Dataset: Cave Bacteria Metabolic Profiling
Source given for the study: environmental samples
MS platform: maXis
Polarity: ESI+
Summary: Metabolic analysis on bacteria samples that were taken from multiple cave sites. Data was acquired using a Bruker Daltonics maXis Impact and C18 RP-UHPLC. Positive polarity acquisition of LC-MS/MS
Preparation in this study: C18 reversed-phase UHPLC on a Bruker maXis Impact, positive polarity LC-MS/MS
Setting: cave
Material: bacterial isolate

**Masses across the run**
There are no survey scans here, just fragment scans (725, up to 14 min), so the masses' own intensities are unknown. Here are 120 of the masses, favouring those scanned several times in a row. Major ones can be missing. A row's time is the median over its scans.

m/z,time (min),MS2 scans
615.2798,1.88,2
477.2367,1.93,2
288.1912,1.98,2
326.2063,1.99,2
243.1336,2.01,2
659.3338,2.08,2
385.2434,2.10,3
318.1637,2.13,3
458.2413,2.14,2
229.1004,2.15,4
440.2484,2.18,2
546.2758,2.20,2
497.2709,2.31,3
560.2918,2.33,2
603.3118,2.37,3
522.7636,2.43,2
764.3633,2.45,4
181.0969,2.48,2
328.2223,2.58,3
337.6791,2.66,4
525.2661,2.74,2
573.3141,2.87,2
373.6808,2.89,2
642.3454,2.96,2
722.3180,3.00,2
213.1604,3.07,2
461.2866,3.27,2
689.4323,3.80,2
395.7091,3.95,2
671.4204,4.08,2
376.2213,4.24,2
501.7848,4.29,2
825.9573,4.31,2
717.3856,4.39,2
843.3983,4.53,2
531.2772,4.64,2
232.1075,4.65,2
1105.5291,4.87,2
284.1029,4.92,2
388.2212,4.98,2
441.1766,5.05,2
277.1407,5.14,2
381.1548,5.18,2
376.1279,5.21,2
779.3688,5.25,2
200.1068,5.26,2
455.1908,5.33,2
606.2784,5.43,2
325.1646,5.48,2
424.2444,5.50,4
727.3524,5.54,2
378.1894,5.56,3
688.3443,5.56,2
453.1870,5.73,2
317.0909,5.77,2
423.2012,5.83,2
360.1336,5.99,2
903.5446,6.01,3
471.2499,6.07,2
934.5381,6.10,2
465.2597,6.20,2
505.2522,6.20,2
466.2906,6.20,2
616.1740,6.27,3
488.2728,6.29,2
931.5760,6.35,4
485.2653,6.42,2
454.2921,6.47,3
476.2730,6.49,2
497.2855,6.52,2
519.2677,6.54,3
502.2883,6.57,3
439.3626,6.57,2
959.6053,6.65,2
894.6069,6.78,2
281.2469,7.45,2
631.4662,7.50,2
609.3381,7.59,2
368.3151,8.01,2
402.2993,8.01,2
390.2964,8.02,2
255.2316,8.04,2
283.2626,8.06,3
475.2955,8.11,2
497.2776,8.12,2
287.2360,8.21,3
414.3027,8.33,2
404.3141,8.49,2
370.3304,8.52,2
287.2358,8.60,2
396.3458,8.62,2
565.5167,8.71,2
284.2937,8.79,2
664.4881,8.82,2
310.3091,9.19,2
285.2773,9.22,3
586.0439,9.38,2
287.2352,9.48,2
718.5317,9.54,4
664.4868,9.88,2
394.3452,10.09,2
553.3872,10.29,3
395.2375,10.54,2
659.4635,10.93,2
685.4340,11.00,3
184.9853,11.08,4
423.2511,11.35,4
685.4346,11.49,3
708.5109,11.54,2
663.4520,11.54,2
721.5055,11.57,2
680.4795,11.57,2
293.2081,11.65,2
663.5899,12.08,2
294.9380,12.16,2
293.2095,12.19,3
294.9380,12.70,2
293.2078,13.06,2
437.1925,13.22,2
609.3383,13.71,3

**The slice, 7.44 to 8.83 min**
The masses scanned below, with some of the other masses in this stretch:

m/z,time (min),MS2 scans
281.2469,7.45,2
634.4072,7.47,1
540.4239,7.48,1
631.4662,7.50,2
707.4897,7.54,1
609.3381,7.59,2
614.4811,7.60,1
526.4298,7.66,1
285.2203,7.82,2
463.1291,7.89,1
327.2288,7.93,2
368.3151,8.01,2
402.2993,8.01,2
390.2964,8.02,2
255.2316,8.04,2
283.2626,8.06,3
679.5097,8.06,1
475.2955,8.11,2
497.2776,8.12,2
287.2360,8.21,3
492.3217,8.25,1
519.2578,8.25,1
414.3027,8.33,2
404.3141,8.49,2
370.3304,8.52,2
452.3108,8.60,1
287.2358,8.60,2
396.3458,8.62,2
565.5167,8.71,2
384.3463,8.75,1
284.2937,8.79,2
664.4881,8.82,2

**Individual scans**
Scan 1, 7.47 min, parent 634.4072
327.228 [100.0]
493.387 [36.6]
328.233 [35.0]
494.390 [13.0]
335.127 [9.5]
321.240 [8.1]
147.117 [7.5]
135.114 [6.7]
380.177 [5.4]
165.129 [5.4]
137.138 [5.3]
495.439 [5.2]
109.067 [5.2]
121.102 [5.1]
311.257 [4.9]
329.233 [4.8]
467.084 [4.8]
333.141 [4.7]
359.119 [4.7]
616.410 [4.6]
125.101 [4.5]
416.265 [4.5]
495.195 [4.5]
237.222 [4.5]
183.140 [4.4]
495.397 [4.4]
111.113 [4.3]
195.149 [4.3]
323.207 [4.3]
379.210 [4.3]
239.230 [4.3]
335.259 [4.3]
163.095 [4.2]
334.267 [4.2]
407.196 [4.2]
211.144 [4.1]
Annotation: Neutral losses: C2H8NO4P to 493.387. Tentative composition C32H61NO9P+. This scan alone may not settle the call. (p = 0.73)

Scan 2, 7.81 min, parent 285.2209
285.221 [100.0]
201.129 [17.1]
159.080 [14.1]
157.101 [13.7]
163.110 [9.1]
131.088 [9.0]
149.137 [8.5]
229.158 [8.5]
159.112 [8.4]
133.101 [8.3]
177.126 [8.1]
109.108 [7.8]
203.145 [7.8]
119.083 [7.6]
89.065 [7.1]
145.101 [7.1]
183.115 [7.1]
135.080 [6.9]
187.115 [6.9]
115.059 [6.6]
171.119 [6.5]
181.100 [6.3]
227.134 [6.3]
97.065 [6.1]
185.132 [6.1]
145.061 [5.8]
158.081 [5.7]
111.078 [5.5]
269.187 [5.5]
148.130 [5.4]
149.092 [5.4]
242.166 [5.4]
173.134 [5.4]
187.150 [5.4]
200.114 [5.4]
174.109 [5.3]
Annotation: Neutral losses: C4H8 to 229.158. Fragments: 201.129 C14H17O+, 163.110 C11H15O+, 159.080 C11H11O+, 157.101 C12H13+. Tentative composition C20H29O+.

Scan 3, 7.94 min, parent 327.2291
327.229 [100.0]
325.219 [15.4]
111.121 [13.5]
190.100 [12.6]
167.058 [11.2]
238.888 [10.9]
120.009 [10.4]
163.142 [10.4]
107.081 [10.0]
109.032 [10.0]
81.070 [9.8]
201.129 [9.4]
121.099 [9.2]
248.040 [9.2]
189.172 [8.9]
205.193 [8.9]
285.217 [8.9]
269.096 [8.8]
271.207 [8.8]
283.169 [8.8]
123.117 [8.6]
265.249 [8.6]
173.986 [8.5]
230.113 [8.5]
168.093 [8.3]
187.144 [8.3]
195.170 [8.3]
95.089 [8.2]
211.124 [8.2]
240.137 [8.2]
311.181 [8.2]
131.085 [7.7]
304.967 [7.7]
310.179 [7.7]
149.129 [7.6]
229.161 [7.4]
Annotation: Neutral losses: C2H2O to 285.217. The ion is C20H32NaO2+. This ion alone may not settle the call.

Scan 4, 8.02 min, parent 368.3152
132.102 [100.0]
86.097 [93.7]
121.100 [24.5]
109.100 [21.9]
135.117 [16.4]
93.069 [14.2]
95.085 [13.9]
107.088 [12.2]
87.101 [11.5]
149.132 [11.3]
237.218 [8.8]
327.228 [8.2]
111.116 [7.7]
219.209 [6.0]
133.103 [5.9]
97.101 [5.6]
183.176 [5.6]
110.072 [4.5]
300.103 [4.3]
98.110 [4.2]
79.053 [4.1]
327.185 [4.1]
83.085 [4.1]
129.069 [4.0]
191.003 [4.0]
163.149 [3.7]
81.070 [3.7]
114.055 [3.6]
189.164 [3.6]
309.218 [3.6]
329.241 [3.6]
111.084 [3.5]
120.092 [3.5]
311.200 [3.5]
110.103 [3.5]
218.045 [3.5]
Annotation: Likely formula C22H41NO3 ([M+H]+, ion C22H42NO3+). (p = 0.91) Class: Carboxylic acids and derivatives. This scan alone may not settle the call.

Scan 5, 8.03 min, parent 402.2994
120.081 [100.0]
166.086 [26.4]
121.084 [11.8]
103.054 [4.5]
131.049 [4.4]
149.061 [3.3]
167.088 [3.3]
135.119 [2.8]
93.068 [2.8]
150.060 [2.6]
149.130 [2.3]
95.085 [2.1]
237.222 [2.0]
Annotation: Assigned product ions: 166.086 C9H12NO2+, 120.081 C8H10N+, 103.054 C8H7+. A weak lead: FA 16:1 amide of phenylalanine, C25H39NO3, [M+H]+. (p = 0.68)

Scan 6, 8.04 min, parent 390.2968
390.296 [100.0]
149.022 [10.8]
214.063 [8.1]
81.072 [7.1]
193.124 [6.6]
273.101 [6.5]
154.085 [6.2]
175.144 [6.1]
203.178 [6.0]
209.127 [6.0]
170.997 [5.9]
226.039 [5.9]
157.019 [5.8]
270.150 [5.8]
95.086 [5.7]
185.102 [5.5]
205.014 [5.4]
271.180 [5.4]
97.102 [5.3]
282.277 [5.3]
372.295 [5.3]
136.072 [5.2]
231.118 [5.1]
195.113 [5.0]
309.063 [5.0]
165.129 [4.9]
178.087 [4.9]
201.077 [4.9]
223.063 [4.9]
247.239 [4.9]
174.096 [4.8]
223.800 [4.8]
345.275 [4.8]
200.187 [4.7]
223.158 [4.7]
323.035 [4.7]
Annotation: Elutes with scan 4, and together they fit one molecule, C22H41NO3, as [M+H]+ there and [M+Na]+ here. From this scan alone: Neutral losses: CH3NO to 345.275. Tentative composition C24H40NO3+. This scan alone may not settle the call.

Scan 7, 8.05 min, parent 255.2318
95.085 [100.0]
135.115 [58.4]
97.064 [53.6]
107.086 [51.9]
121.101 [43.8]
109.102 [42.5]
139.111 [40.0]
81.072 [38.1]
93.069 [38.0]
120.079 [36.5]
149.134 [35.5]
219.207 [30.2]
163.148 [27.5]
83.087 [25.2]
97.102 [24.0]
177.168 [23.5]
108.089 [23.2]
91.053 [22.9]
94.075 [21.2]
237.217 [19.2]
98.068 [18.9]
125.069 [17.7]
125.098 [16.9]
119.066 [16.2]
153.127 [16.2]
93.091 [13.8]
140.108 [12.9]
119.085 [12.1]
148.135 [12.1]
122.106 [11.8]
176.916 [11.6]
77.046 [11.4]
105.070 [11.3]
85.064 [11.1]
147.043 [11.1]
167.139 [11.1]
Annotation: Fragments with one fitting formula: 125.098 C8H13O+, 97.102 C7H13+, 83.087 C6H11+, 81.072 C6H9+. No formula scored well. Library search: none.

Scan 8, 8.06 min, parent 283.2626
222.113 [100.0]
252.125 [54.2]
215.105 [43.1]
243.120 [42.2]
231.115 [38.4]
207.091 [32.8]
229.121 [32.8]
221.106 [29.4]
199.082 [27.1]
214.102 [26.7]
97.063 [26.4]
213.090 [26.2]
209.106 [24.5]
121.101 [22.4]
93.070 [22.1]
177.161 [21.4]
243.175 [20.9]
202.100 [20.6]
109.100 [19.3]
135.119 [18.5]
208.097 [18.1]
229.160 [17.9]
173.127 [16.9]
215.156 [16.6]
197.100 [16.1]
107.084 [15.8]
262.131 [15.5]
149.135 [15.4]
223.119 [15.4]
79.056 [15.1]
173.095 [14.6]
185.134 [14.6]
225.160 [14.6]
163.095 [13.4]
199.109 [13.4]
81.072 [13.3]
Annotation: Peaks explained: 121.101 C9H13+, 109.100 C8H13+, 97.063 C6H9O+, 93.070 C7H9+. Tentative composition C18H35O2+. Some main peaks are unassigned, so the spectrum may be mixed.

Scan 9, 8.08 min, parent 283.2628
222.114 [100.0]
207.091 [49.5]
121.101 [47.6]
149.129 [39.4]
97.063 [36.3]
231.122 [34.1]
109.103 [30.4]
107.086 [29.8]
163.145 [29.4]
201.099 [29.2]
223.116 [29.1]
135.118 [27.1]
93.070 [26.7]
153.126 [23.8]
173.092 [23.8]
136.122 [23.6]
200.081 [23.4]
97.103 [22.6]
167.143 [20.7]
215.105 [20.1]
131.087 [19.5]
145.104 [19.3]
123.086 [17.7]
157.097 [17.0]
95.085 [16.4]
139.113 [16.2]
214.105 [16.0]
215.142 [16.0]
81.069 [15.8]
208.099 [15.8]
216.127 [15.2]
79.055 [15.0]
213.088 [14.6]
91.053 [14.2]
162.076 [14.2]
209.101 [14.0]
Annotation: Assigned ions: 135.118 C10H15+, 121.101 C9H13+, 109.103 C8H13+, 107.086 C8H11+, 97.063 C6H9O+, 93.070 C7H9+. Tentative composition C18H35O2+. Some main peaks are unassigned, so the spectrum may be mixed.

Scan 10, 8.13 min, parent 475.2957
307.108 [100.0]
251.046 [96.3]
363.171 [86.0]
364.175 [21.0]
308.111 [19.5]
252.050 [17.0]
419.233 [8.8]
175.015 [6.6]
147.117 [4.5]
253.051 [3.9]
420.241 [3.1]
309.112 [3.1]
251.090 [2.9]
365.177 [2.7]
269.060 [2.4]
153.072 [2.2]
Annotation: Fragments: 363.171 C20H28O4P+, 307.108 C16H20O4P+. [M+H]+ of C28H43O4P; best candidate, uncertain: bis(2,4-ditert-butylphenyl) hydrogen phosphate, CC(C)(C)c1ccc(OP(=O)(O)Oc2ccc(C(C)(C)C)cc2C(C)(C)C)c(C(C)(C)C)c1. (p = 0.56). Class: Organic phosphoric acids and derivatives.
Structure candidates for C28H43O4P [M+H]+, most likely first: bis(2,4-ditert-butylphenyl) hydrogen phosphate, CC(C)(C)c1ccc(OP(=O)(O)Oc2ccc(C(C)(C)C)cc2C(C)(C)C)c(C(C)(C)C)c1, p=0.56 | none of these, p=0.44

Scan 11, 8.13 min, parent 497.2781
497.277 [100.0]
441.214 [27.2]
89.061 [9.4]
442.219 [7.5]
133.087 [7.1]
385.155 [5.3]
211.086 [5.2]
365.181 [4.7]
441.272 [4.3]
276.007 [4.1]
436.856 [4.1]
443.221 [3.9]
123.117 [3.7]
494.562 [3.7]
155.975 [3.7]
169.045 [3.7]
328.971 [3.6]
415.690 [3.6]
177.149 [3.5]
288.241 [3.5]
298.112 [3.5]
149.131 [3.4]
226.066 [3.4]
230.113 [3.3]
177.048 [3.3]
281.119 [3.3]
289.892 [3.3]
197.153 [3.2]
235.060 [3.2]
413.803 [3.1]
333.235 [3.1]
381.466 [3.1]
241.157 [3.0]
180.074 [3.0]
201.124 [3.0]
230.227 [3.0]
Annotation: Comes out with scan 10, and together they fit one molecule, C28H43O4P, as [M+H]+ there and [M+Na]+ here. So this ion is probably C28H43NaO4P+.

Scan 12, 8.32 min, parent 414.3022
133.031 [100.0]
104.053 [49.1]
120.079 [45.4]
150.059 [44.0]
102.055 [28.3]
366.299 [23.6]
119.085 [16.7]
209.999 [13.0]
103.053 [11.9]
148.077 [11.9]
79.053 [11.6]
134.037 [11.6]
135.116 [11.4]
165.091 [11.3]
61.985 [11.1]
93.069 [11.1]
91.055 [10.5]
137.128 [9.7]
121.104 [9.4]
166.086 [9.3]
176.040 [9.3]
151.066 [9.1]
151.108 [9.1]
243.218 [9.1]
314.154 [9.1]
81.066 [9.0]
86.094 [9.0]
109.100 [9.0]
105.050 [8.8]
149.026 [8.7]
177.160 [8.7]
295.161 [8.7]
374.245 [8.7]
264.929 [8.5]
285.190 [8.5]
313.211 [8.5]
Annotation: Neutral losses: CH4S to 366.299. Fragments: 133.031 C5H9O2S+, 104.053 C4H10NS+. Likely formula C23H43NO3S ([M+H]+, ion C23H44NO3S+). (p = 0.82) Class: Carboxylic acids and derivatives.

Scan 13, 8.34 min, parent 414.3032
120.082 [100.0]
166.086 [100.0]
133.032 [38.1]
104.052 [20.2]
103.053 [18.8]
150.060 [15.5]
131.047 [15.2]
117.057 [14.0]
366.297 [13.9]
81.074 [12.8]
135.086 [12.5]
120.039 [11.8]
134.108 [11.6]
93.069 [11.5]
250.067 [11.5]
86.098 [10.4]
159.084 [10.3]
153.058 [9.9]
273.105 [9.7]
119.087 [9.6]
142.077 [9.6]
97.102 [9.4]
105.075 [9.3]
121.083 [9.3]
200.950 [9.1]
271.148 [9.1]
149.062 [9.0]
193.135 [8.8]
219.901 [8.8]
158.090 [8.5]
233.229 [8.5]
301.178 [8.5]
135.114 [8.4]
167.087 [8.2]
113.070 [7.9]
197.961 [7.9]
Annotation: Peaks explained: 166.086 C9H12NO2+, 120.082 C8H10N+, 103.053 C8H7+. Probably FA 17:2 amide of phenylalanine, C26H39NO3, as [M+H]+. (p = 0.71)

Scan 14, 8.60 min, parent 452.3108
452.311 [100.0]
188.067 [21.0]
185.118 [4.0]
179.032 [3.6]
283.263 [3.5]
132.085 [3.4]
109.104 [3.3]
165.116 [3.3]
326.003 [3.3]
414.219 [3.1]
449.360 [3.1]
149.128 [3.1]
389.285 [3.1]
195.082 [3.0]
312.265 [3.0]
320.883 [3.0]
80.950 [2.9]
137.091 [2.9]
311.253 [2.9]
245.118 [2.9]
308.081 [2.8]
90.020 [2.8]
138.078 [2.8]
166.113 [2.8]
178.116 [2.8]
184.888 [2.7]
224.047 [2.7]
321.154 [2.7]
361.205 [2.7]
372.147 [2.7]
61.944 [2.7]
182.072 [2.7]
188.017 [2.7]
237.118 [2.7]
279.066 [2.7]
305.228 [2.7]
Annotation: Tentative composition C27H43NNaO3+. This ion alone may not settle the call.

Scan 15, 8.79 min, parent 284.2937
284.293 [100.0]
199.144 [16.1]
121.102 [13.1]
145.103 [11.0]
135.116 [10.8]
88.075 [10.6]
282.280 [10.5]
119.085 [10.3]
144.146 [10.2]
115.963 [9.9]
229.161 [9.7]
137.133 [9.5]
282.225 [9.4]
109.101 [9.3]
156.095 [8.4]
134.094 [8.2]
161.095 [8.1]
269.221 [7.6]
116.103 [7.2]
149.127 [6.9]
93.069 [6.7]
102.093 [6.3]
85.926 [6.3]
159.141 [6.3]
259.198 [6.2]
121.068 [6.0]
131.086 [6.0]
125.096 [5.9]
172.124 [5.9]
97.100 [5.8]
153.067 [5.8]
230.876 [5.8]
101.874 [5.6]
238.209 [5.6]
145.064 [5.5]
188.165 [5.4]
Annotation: Tentative composition C18H38NO+. This scan alone may not settle the call.

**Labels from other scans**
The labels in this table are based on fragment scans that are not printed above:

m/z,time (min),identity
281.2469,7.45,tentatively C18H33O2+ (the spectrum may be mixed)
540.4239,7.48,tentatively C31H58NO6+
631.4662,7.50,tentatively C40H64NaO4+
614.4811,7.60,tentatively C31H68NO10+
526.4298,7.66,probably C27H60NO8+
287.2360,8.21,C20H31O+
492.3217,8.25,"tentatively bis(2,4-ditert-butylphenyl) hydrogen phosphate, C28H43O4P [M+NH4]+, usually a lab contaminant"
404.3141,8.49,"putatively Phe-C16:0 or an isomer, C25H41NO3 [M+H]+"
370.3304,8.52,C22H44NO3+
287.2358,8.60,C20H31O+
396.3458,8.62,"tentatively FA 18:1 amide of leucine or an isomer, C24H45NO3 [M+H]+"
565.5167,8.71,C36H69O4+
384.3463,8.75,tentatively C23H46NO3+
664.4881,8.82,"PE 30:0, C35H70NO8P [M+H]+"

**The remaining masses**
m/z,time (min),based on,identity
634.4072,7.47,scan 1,tentatively C32H61NO9P+
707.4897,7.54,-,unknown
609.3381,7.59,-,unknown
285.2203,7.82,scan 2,tentatively C20H29O+
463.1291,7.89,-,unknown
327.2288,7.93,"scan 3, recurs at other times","probably C20H32NaO2+ (perhaps background, or a peak's tail)"
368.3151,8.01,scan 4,probably C22H41NO3 [M+H]+
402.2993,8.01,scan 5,"tentatively FA 16:1 amide of phenylalanine, C25H39NO3 [M+H]+"
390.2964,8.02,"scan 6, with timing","tentatively C24H40NO3+, though it may just be [M+Na]+ of the molecule that gives 368.3151 (C22H41NO3)"
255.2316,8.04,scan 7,unknown
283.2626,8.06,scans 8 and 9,tentatively C18H35O2+ (the spectrum may be mixed)
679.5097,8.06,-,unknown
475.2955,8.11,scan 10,"tentatively bis(2,4-ditert-butylphenyl) hydrogen phosphate, C28H43O4P [M+H]+, usually a lab contaminant"
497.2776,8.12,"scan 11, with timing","probably [M+Na]+ of the molecule that gives 475.2955 (C28H43O4P), usually a lab contaminant"
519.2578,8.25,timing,"probably [M+2Na-H]+ of the molecule that gives 492.3217 (C28H43O4P), usually a lab contaminant"
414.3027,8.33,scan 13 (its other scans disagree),"likely FA 17:2 amide of phenylalanine, C26H39NO3 [M+H]+"
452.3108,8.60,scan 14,tentatively C27H43NNaO3+
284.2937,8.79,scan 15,tentatively C18H38NO+

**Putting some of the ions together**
- At 8.11 min, 2 masses probably come from one molecule, tentatively bis(2,4-ditert-butylphenyl) hydrogen phosphate (C28H43O4P), usually a lab contaminant: 475.2955 [M+H]+ and 497.2776 [M+Na]+.
- At 8.25 min, 2 masses probably come from one molecule, tentatively bis(2,4-ditert-butylphenyl) hydrogen phosphate (C28H43O4P), usually a lab contaminant: 492.3217 [M+NH4]+ and 519.2578 [M+2Na-H]+.